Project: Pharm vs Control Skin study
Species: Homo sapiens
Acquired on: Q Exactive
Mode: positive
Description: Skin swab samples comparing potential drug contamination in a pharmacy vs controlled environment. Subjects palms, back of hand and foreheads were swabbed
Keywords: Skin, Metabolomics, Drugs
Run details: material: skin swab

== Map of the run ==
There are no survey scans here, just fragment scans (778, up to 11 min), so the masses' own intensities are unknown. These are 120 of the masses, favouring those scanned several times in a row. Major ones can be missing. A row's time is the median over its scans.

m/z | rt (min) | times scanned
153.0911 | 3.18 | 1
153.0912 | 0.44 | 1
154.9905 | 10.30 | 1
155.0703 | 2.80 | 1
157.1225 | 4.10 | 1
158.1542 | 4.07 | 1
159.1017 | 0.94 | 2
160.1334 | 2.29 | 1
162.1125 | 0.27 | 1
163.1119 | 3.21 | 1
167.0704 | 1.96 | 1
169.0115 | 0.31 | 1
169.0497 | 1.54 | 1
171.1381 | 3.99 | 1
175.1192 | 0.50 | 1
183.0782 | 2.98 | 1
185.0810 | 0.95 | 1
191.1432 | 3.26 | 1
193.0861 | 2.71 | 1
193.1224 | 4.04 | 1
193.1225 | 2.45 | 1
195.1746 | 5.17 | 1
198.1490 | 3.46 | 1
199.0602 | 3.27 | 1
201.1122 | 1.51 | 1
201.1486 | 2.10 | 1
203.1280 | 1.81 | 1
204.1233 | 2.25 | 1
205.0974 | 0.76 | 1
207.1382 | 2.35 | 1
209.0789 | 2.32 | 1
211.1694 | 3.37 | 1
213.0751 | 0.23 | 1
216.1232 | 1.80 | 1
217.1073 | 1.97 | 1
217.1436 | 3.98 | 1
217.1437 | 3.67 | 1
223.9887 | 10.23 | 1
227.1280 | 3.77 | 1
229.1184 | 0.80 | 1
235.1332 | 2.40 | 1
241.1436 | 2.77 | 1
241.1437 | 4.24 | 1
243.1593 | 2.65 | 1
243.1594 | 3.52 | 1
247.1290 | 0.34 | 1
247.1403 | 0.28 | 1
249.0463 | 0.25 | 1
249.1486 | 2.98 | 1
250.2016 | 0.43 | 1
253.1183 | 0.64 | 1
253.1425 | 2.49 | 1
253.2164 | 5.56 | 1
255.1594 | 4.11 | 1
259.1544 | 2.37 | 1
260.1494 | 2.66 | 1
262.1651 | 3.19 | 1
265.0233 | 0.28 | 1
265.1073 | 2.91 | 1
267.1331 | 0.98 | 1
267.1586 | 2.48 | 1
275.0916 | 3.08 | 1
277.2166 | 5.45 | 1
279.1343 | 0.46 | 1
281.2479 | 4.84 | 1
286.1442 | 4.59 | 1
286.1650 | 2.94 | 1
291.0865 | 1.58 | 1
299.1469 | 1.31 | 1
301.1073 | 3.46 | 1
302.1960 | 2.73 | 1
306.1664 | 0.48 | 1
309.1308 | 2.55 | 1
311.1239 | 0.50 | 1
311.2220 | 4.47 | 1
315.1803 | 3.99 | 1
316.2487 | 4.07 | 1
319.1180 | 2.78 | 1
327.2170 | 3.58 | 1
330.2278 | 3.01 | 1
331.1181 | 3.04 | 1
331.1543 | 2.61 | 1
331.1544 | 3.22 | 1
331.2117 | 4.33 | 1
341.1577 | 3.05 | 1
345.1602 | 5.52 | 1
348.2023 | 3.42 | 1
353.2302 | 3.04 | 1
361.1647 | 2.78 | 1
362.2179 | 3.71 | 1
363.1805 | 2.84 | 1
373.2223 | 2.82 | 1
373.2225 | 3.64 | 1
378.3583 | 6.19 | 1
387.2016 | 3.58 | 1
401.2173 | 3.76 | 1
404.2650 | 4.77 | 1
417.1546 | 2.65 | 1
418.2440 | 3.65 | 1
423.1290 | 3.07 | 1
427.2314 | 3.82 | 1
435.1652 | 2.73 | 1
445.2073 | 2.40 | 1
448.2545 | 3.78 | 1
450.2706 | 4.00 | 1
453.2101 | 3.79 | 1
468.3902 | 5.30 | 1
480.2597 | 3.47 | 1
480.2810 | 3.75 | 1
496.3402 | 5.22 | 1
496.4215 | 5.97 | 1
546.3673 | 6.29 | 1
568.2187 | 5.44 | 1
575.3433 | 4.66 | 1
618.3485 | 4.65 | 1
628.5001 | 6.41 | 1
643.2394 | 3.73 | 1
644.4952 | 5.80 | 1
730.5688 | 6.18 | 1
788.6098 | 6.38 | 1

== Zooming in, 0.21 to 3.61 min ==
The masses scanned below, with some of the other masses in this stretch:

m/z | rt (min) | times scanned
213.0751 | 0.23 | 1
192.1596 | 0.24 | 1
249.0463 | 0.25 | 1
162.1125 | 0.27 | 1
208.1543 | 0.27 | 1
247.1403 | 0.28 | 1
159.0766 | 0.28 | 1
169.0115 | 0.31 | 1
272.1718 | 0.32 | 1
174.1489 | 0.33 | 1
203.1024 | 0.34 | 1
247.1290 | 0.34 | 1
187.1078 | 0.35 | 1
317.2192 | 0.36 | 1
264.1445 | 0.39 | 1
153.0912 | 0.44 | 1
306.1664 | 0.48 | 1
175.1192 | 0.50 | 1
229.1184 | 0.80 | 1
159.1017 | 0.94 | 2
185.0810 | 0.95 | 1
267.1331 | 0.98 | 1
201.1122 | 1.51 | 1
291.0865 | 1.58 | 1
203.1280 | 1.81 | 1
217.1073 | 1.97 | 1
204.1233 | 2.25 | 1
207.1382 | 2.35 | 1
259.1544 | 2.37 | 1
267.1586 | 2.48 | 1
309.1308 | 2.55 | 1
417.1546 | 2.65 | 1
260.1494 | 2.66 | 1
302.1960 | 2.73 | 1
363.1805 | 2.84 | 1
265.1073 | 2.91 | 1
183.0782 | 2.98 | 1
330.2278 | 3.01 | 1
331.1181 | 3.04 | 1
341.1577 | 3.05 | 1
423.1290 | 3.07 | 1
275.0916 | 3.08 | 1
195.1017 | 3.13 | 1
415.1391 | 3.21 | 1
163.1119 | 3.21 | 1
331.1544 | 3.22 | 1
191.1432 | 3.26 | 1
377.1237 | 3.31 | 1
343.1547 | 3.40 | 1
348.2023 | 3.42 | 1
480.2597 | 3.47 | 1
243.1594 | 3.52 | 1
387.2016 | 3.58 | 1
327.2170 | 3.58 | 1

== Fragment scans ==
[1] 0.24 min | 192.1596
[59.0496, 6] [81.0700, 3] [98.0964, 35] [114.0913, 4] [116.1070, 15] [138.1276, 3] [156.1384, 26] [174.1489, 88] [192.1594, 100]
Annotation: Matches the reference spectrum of Triisopropanolamine. Formula C9H21NO3, ion [M+H]+, structure C(C)(O)CN(CC(C)O)CC(C)O.
Peak formulas, by exact mass:
m/z 59.0496 C3H7O+
m/z 81.0700 C6H9+
m/z 98.0964 C6H12N+
m/z 114.0913 C6H12NO+
m/z 116.1070 C6H14NO+
m/z 138.1276 C9H16N+
m/z 156.1384 C9H18NO+
m/z 174.1489 C9H20NO2+
m/z 192.1594 C9H22NO3+ precursor

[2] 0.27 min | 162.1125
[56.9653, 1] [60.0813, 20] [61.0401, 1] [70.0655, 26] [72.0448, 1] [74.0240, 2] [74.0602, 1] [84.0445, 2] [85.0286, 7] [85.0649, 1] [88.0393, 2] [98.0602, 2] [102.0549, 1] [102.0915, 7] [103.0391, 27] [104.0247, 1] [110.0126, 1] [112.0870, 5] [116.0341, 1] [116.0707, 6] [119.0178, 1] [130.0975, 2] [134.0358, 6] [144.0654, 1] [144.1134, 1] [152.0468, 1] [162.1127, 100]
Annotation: Composition C7H16NO3+; not identified further.
Peak formulas, by exact mass:
m/z 60.0813 C3H10N+
m/z 70.0655 C4H8N+
m/z 72.0448 C3H6NO+
m/z 74.0240 C2H4NO2+
m/z 84.0445 C4H6NO+
m/z 85.0286 C4H5O2+
m/z 85.0649 C5H9O+
m/z 88.0393 C3H6NO2+
m/z 98.0602 C5H8NO+
m/z 102.0915 C5H12NO+
m/z 103.0391 C4H7O3+
m/z 116.0707 C5H10NO2+
m/z 162.1127 C7H16NO3+ precursor

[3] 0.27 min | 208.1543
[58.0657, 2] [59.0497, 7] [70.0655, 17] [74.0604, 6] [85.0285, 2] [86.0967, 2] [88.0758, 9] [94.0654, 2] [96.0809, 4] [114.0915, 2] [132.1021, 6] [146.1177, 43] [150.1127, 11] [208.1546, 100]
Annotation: Composition C9H22NO4+; not identified further.
Peak formulas, by exact mass:
m/z 59.0497 C3H7O+
m/z 70.0655 C4H8N+
m/z 74.0604 C3H8NO+
m/z 85.0285 C4H5O2+
m/z 88.0758 C4H10NO+
m/z 94.0654 C6H8N+
m/z 96.0809 C6H10N+
m/z 114.0915 C6H12NO+
m/z 132.1021 C6H14NO2+
m/z 146.1177 C7H16NO2+
m/z 150.1127 C6H16NO3+
m/z 208.1546 C9H22NO4+ precursor
Chance of each structure for C9H22NO4 [M]+:
tris(2-hydroxyethyl)-(2-hydroxypropyl)azanium, CC(O)C[N+](CCO)(CCO)CCO 19%
not listed 81%

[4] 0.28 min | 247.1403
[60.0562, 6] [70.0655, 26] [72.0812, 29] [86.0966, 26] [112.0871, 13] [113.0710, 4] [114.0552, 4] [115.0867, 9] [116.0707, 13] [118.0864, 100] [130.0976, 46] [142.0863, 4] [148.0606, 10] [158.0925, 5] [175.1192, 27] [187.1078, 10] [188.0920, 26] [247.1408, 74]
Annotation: C9H19N4O4+; most likely C9H18N4O4 as [M+H]+. No structure assigned. Class: Carboxylic acids and derivatives.
Peak formulas, by exact mass:
m/z 70.0655 C4H8N+
m/z 72.0812 C4H10N+
m/z 86.0966 C5H12N+
m/z 112.0871 C5H10N3+
m/z 115.0867 C5H11N2O+
m/z 116.0707 C5H10NO2+
m/z 118.0864 C5H12NO2+
m/z 130.0976 C5H12N3O+
m/z 142.0863 C7H12NO2+
m/z 148.0606 C5H10NO4+
m/z 158.0925 C6H12N3O2+
m/z 175.1192 C6H15N4O2+
m/z 187.1078 C8H15N2O3+
m/z 188.0920 C8H14NO4+
m/z 247.1408 C9H19N4O4+ precursor
Chance of each structure for C9H18N4O4 [M+H]+:
CC(O)C(=O)NC(CCCNC(=N)N)C(=O)O (in silico) 13%
not listed 87%

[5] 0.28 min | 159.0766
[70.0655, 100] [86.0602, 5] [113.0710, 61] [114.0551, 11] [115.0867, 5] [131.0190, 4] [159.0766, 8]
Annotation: C6H11N2O3+; most likely C6H10N2O3 as [M+H]+. No structure assigned. Class: Carboxylic acids and derivatives.
Peak formulas, by exact mass:
m/z 70.0655 C4H8N+
m/z 86.0602 C4H8NO+
m/z 113.0710 C5H9N2O+
m/z 114.0551 C5H8NO2+
m/z 115.0867 C5H11N2O+
m/z 159.0766 C6H11N2O3+ precursor
Chance of each structure for C6H10N2O3 [M+H]+:
NC(CCCN=C=O)C(=O)O (in silico) 9%
2-oxo-1,3-diazepane-4-carboxylic acid, O=C1NCCCC(C(=O)O)N1 7%
not listed 84%

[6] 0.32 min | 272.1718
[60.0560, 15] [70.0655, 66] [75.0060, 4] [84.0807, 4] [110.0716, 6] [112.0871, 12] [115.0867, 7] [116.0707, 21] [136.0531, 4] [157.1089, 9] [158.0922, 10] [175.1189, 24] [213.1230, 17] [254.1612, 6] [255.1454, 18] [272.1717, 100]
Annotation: C11H22N5O3+; most likely C11H21N5O3 as [M+H]+. No structure assigned. Class: Carboxylic acids and derivatives.
Peak formulas, by exact mass:
m/z 70.0655 C4H8N+
m/z 84.0807 C5H10N+
m/z 110.0716 C5H8N3+
m/z 112.0871 C5H10N3+
m/z 115.0867 C5H11N2O+
m/z 116.0707 C5H10NO2+
m/z 157.1089 C6H13N4O+
m/z 158.0922 C6H12N3O2+
m/z 175.1189 C6H15N4O2+
m/z 213.1230 C10H17N2O3+
m/z 254.1612 C11H20N5O2+
m/z 255.1454 C11H19N4O3+
m/z 272.1717 C11H22N5O3+ precursor
Chance of each structure for C11H21N5O3 [M+H]+:
NC(N)=NCCCC(N)C(=O)N1CCCC1C(=O)O 40%
Prolylarginine, N=C(N)NCCCC(NC(=O)C1CCCN1)C(=O)O 7%
not listed 53%

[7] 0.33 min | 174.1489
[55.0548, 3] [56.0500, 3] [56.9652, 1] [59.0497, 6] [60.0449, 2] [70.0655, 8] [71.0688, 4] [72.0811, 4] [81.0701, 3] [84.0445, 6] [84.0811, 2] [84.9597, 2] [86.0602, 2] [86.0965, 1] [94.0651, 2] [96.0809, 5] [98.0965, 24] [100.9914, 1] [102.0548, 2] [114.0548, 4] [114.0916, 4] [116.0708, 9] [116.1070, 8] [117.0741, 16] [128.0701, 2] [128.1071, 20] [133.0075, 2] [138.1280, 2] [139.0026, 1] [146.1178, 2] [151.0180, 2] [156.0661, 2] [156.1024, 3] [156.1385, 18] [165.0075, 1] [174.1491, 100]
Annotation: Composition C9H20NO2+; not identified further.
Peak formulas, by exact mass:
m/z 55.0548 C4H7+
m/z 56.0500 C3H6N+
m/z 59.0497 C3H7O+
m/z 60.0449 C2H6NO+
m/z 70.0655 C4H8N+
m/z 72.0811 C4H10N+
m/z 81.0701 C6H9+
m/z 84.0445 C4H6NO+
m/z 84.0811 C5H10N+
m/z 86.0602 C4H8NO+
m/z 86.0965 C5H12N+
m/z 94.0651 C6H8N+
m/z 96.0809 C6H10N+
m/z 98.0965 C6H12N+
m/z 102.0548 C4H8NO2+
m/z 114.0916 C6H12NO+
m/z 116.0708 C5H10NO2+
m/z 116.1070 C6H14NO+
m/z 128.1071 C7H14NO+
m/z 138.1280 C9H16N+
m/z 146.1178 C7H16NO2+
m/z 156.1385 C9H18NO+
m/z 174.1491 C9H20NO2+ precursor

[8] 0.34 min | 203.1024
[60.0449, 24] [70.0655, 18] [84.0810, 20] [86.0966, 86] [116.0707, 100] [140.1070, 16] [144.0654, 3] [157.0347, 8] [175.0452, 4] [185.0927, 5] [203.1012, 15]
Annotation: C8H15N2O4+; most likely C8H14N2O4 as [M+H]+. No structure assigned. Class: Carboxylic acids and derivatives.
Peak formulas, by exact mass:
m/z 60.0449 C2H6NO+
m/z 70.0655 C4H8N+
m/z 84.0810 C5H10N+
m/z 86.0966 C5H12N+
m/z 116.0707 C5H10NO2+
m/z 185.0927 C8H13N2O3+
m/z 203.1012 C8H15N2O4+ precursor
Chance of each structure for C8H14N2O4 [M+H]+:
Ser-Pro, NC(CO)C(=O)N1CCCC1C(=O)O 49%
NC(CC(=O)O)C(=O)N1CCCC1O 3%
not listed 48%

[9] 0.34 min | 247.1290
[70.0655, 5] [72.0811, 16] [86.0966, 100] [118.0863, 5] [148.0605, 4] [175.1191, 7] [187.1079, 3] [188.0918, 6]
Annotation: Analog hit: gamma-Glutamyl-2-aminobutyric acid | CCC(NC(=O)CCC(N)C(=O)O)C(=O)O | [M+H]+ | delta +14.0157 | +CH2. Ion C10H19N2O5+, neutral C10H18N2O5. Likely change: one more CH2 (methylated form or homolog). The link is tentative.
Peak formulas, by exact mass:
m/z 72.0811 C4H10N+
m/z 86.0966 C5H12N+
m/z 118.0863 C5H12NO2+
m/z 187.1079 C8H15N2O3+

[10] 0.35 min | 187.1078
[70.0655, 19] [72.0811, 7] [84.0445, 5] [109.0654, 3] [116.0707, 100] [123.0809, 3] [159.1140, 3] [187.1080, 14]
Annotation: C8H15N2O3+; most likely C8H14N2O3 as [M+H]+. No structure assigned. Class: Carboxylic acids and derivatives.
Peak formulas, by exact mass:
m/z 70.0655 C4H8N+
m/z 72.0811 C4H10N+
m/z 84.0445 C4H6NO+
m/z 116.0707 C5H10NO2+
m/z 187.1080 C8H15N2O3+ precursor
Chance of each structure for C8H14N2O3 [M+H]+:
Alanyl-proline, CC(N)C(=O)N1CCCC1C(=O)O 44%
not listed 56%

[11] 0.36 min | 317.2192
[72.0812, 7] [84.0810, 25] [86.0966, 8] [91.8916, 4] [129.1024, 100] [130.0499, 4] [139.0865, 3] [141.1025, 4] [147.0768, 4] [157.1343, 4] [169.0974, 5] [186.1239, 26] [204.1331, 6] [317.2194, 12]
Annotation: C14H29N4O4+; most likely C14H28N4O4 as [M+H]+. No structure assigned. Class: Polypeptides.
Peak formulas, by exact mass:
m/z 72.0812 C4H10N+
m/z 84.0810 C5H10N+
m/z 86.0966 C5H12N+
m/z 129.1024 C6H13N2O+
m/z 130.0499 C5H8NO3+
m/z 169.0974 C8H13N2O2+
m/z 186.1239 C8H16N3O2+
m/z 317.2194 C14H29N4O4+ precursor
Chance of each structure for C14H28N4O4 [M+H]+:
Gly-Lys-Leu, CC(C)CC(NC(=O)C(CCCCN)NC(=O)CN)C(=O)O 6%
Gly-Lys-Ile, CCC(C)C(NC(=O)C(CCCCN)NC(=O)CN)C(=O)O 4%
not listed 90%

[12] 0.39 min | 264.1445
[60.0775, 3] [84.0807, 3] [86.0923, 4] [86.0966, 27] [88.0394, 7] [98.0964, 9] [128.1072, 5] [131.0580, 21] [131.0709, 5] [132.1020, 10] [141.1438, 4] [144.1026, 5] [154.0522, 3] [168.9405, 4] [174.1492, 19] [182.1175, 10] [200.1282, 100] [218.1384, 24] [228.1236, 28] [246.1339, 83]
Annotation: C11H22NO6+; most likely C11H21NO6 as [M+H]+. No structure assigned. Class: Carboxylic acids and derivatives.
Peak formulas, by exact mass:
m/z 86.0966 C5H12N+
m/z 88.0394 C3H6NO2+
m/z 98.0964 C6H12N+
m/z 128.1072 C7H14NO+
m/z 131.0709 C6H11O3+
m/z 132.1020 C6H14NO2+
m/z 144.1026 C7H14NO2+
m/z 174.1492 C9H20NO2+
m/z 182.1175 C10H16NO2+
m/z 200.1282 C10H18NO3+
m/z 218.1384 C10H20NO4+
m/z 228.1236 C11H18NO4+
m/z 246.1339 C11H20NO5+
Chance of each structure for C11H21NO6 [M+H]+:
CC(C)CC(NCC(=O)C(O)C(O)CO)C(=O)O 19%
CC(C)CC(NCC1(O)OCC(O)C1O)C(=O)O (in silico) 6%
not listed 75%

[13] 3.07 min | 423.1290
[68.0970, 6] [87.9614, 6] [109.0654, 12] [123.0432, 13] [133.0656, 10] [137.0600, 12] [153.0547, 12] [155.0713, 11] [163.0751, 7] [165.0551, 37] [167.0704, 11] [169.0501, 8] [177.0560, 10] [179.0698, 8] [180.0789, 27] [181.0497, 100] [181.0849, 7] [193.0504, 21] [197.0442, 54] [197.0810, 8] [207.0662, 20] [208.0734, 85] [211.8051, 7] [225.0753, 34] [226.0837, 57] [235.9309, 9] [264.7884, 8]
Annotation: C20H23O10+; most likely C20H22O10 as [M+H]+. No structure assigned.
Peak formulas, by exact mass:
m/z 109.0654 C7H9O+
m/z 123.0432 C7H7O2+
m/z 133.0656 C9H9O+
m/z 137.0600 C8H9O2+
m/z 153.0547 C8H9O3+
m/z 155.0713 C8H11O3+
m/z 163.0751 C10H11O2+
m/z 165.0551 C9H9O3+
m/z 167.0704 C9H11O3+
m/z 169.0501 C8H9O4+
m/z 179.0698 C10H11O3+
m/z 180.0789 C10H12O3+•
m/z 181.0497 C9H9O4+
m/z 193.0504 C10H9O4+
m/z 197.0442 C9H9O5+
m/z 197.0810 C10H13O4+
m/z 207.0662 C11H11O4+
m/z 208.0734 C11H12O4+•
m/z 225.0753 C11H13O5+
m/z 226.0837 C11H14O5+•
Chance of each structure for C20H22O10 [M+H]+:
COc1cc(C(=O)C(CO)Oc2c(OC)cc(C(=O)O)cc2OC)cc(OC)c1O 47%
not listed 53%

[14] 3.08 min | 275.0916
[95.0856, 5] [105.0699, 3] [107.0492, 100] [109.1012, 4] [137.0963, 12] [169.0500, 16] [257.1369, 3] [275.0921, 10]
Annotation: C15H15O5+; most likely C15H14O5 as [M+H]+. No structure assigned.
Peak formulas, by exact mass:
m/z 95.0856 C7H11+
m/z 107.0492 C7H7O+
m/z 169.0500 C8H9O4+
m/z 275.0921 C15H15O5+ precursor

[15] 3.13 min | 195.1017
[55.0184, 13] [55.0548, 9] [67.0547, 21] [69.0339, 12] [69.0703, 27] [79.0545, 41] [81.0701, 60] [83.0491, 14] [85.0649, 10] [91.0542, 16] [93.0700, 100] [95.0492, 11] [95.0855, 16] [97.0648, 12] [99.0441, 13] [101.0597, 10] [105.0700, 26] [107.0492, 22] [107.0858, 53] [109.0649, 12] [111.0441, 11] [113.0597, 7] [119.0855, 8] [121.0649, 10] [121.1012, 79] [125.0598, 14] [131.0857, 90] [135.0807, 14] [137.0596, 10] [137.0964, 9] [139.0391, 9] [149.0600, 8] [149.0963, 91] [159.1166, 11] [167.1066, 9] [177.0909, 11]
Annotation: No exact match. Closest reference: Dihydroactinidiolide, CC1(C)CCCC2(C)OC(=O)C=C12 ([M+H]+ 181.1223), shifted by +13.9793 (+O -H2). Likely C11H14O3, observed as [M+H]+. The formula is firmer than the structure.
Peak formulas, by exact mass:
m/z 55.0184 C3H3O+
m/z 55.0548 C4H7+
m/z 67.0547 C5H7+
m/z 69.0339 C4H5O+
m/z 69.0703 C5H9+
m/z 79.0545 C6H7+
m/z 81.0701 C6H9+
m/z 83.0491 C5H7O+
m/z 91.0542 C7H7+
m/z 93.0700 C7H9+
m/z 95.0492 C6H7O+
m/z 95.0855 C7H11+
m/z 97.0648 C6H9O+
m/z 105.0700 C8H9+
m/z 107.0492 C7H7O+
m/z 107.0858 C8H11+
m/z 109.0649 C7H9O+
m/z 111.0441 C6H7O2+
m/z 119.0855 C9H11+
m/z 121.0649 C8H9O+
m/z 121.1012 C9H13+
m/z 125.0598 C7H9O2+
m/z 135.0807 C9H11O+
m/z 137.0596 C8H9O2+
m/z 139.0391 C7H7O3+
m/z 149.0963 C10H13O+
m/z 167.1066 C10H15O2+
m/z 177.0909 C11H13O2+

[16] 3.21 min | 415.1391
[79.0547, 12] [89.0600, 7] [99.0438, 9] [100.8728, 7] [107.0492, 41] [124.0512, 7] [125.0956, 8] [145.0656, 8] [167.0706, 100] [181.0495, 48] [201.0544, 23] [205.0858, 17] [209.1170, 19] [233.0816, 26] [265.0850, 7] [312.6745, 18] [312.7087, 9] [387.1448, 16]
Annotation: Composition C22H23O8+; not identified further.
Peak formulas, by exact mass:
m/z 79.0547 C6H7+
m/z 89.0600 C4H9O2+
m/z 99.0438 C5H7O2+
m/z 107.0492 C7H7O+
m/z 125.0956 C8H13O+
m/z 145.0656 C10H9O+
m/z 167.0706 C9H11O3+
m/z 181.0495 C9H9O4+
m/z 201.0544 C12H9O3+
m/z 205.0858 C12H13O3+
m/z 209.1170 C12H17O3+
m/z 233.0816 C13H13O4+
m/z 387.1448 C21H23O7+
Chance of each structure:
COc1cc(C=C(C=O)C(C=O)=Cc2cc(OC)c(O)c(OC)c2)cc(OC)c1O as [M+H]+ 19%
C=C(C(=O)c1cc(OC)c(O)c(OC)c1)C(CO)C(=O)c1cc(OC)c(O)c(OC)c1 as [M+H-H2O]+ 7%
COc1cc(C2OC(=O)C3C(c4cc(OC)c(O)c(OC)c4)OCC23)cc(OC)c1O as [M+H-H2O]+ (in silico) 4%
not listed 70%

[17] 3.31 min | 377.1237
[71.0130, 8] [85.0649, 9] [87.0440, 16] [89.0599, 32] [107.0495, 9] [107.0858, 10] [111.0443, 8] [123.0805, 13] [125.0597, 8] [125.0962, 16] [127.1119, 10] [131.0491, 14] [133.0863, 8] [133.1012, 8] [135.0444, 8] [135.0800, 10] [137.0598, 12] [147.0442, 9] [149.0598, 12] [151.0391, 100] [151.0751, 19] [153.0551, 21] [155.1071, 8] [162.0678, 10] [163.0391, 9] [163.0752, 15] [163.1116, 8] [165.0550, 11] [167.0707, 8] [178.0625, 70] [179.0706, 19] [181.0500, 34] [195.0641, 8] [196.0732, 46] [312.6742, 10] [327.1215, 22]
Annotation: C19H21O8+; most likely C19H20O8 as [M+H]+. No structure assigned.
Peak formulas, by exact mass:
m/z 71.0130 C3H3O2+
m/z 85.0649 C5H9O+
m/z 87.0440 C4H7O2+
m/z 89.0599 C4H9O2+
m/z 107.0495 C7H7O+
m/z 107.0858 C8H11+
m/z 111.0443 C6H7O2+
m/z 123.0805 C8H11O+
m/z 125.0597 C7H9O2+
m/z 125.0962 C8H13O+
m/z 127.1119 C8H15O+
m/z 131.0491 C9H7O+
m/z 133.0863 C6H13O3+
m/z 133.1012 C10H13+
m/z 135.0444 C8H7O2+
m/z 135.0800 C9H11O+
m/z 137.0598 C8H9O2+
m/z 147.0442 C9H7O2+
m/z 149.0598 C9H9O2+
m/z 151.0391 C8H7O3+
m/z 151.0751 C9H11O2+
m/z 153.0551 C8H9O3+
m/z 155.1071 C9H15O2+
m/z 162.0678 C10H10O2+•
m/z 163.0391 C9H7O3+
m/z 163.0752 C10H11O2+
m/z 163.1116 C11H15O+
m/z 165.0550 C9H9O3+
m/z 167.0707 C9H11O3+
m/z 178.0625 C10H10O3+•
m/z 179.0706 C10H11O3+
m/z 181.0500 C9H9O4+
m/z 196.0732 C10H12O4+•

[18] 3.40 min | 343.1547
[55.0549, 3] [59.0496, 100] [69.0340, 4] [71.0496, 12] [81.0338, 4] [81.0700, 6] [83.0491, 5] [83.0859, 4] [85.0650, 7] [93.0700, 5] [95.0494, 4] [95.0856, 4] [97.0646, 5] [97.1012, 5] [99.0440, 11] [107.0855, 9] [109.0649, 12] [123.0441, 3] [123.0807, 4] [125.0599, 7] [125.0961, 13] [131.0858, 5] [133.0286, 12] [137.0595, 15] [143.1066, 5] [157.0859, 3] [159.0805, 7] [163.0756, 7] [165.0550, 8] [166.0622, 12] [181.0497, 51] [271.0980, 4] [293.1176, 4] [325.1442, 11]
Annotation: Best ion formula, uncertain: C20H23O5+.
Peak formulas, by exact mass:
m/z 59.0496 C3H7O+
m/z 69.0340 C4H5O+
m/z 71.0496 C4H7O+
m/z 81.0338 C5H5O+
m/z 81.0700 C6H9+
m/z 83.0491 C5H7O+
m/z 83.0859 C6H11+
m/z 85.0650 C5H9O+
m/z 93.0700 C7H9+
m/z 95.0494 C6H7O+
m/z 97.0646 C6H9O+
m/z 97.1012 C7H13+
m/z 99.0440 C5H7O2+
m/z 107.0855 C8H11+
m/z 109.0649 C7H9O+
m/z 125.0599 C7H9O2+
m/z 125.0961 C8H13O+
m/z 131.0858 C10H11+
m/z 133.0286 C8H5O2+
m/z 137.0595 C8H9O2+
m/z 143.1066 C8H15O2+
m/z 159.0805 C11H11O+
m/z 163.0756 C10H11O2+
m/z 165.0550 C9H9O3+
m/z 166.0622 C9H10O3+•
m/z 181.0497 C9H9O4+
m/z 325.1442 C20H21O4+

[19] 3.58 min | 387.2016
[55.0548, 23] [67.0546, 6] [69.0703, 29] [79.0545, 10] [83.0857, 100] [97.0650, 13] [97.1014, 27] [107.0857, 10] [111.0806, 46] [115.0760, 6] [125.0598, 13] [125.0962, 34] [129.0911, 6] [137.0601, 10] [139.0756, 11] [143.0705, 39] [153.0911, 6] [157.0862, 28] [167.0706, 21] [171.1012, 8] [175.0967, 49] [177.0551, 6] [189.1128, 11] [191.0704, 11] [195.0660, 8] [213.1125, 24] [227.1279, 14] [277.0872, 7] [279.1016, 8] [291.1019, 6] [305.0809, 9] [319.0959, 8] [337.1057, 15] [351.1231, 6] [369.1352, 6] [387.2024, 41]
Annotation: Best ion formula, uncertain: C19H31O8+.
Peak formulas, by exact mass:
m/z 55.0548 C4H7+
m/z 67.0546 C5H7+
m/z 69.0703 C5H9+
m/z 79.0545 C6H7+
m/z 83.0857 C6H11+
m/z 97.0650 C6H9O+
m/z 97.1014 C7H13+
m/z 107.0857 C8H11+
m/z 111.0806 C7H11O+
m/z 115.0760 C6H11O2+
m/z 125.0598 C7H9O2+
m/z 125.0962 C8H13O+
m/z 129.0911 C7H13O2+
m/z 137.0601 C8H9O2+
m/z 139.0756 C8H11O2+
m/z 143.0705 C7H11O3+
m/z 153.0911 C9H13O2+
m/z 157.0862 C8H13O3+
m/z 167.0706 C9H11O3+
m/z 171.1012 C9H15O3+
m/z 175.0967 C8H15O4+
m/z 177.0551 C10H9O3+
m/z 189.1128 C9H17O4+
m/z 191.0704 C11H11O3+
m/z 195.0660 C10H11O4+
m/z 213.1125 C11H17O4+
m/z 227.1279 C12H19O4+
m/z 387.2024 C19H31O8+ precursor

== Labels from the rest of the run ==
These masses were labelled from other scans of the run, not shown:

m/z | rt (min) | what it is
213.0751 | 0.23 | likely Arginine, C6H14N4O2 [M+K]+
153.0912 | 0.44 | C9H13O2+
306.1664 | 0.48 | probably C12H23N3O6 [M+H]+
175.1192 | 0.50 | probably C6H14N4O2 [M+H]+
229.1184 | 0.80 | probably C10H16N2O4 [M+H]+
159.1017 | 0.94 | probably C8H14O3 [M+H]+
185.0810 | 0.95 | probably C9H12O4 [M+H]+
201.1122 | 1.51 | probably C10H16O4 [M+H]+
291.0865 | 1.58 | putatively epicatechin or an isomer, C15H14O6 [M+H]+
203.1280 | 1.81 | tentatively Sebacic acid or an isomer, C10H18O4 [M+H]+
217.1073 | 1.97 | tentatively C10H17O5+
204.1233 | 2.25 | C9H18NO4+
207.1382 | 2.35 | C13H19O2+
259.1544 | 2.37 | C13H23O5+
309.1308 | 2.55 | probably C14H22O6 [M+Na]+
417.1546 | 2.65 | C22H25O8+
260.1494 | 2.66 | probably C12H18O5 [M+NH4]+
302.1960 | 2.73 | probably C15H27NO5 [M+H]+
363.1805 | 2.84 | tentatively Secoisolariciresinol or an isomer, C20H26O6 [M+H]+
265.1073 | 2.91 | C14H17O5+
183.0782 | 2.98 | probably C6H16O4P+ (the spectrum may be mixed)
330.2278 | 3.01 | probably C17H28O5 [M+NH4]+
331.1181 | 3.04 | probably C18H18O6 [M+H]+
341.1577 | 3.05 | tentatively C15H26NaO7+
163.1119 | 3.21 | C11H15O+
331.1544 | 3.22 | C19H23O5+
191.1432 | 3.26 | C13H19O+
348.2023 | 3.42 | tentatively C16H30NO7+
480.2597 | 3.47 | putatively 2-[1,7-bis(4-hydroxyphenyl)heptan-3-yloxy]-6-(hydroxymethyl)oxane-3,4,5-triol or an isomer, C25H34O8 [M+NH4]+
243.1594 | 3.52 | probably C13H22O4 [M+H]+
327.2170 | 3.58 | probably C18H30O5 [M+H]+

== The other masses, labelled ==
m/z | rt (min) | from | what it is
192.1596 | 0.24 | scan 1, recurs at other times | putatively Triisopropanolamine, C9H21NO3 [M+H]+, usually a lab contaminant (perhaps background, or a peak's tail)
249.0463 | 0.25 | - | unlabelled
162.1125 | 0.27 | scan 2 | C7H16NO3+
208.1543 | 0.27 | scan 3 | C9H22NO4+
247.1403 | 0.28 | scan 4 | probably C9H18N4O4 [M+H]+
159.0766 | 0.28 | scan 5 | probably C6H10N2O3 [M+H]+
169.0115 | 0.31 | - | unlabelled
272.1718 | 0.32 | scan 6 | probably C11H21N5O3 [M+H]+
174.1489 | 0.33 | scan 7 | C9H20NO2+
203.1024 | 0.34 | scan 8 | probably C8H14N2O4 [M+H]+
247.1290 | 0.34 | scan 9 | probably C10H18N2O5 [M+H]+
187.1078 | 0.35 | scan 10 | probably C8H14N2O3 [M+H]+
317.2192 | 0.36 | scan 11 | probably C14H28N4O4 [M+H]+
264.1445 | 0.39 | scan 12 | probably C11H21NO6 [M+H]+
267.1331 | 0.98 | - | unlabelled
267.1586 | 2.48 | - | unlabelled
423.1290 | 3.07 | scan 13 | probably C20H22O10 [M+H]+
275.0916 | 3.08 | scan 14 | probably C15H14O5 [M+H]+
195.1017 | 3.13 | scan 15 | probably C11H14O3 [M+H]+
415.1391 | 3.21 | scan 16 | C22H23O8+
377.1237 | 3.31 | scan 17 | probably C19H20O8 [M+H]+
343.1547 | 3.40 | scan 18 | tentatively C20H23O5+
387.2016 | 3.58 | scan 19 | tentatively C19H31O8+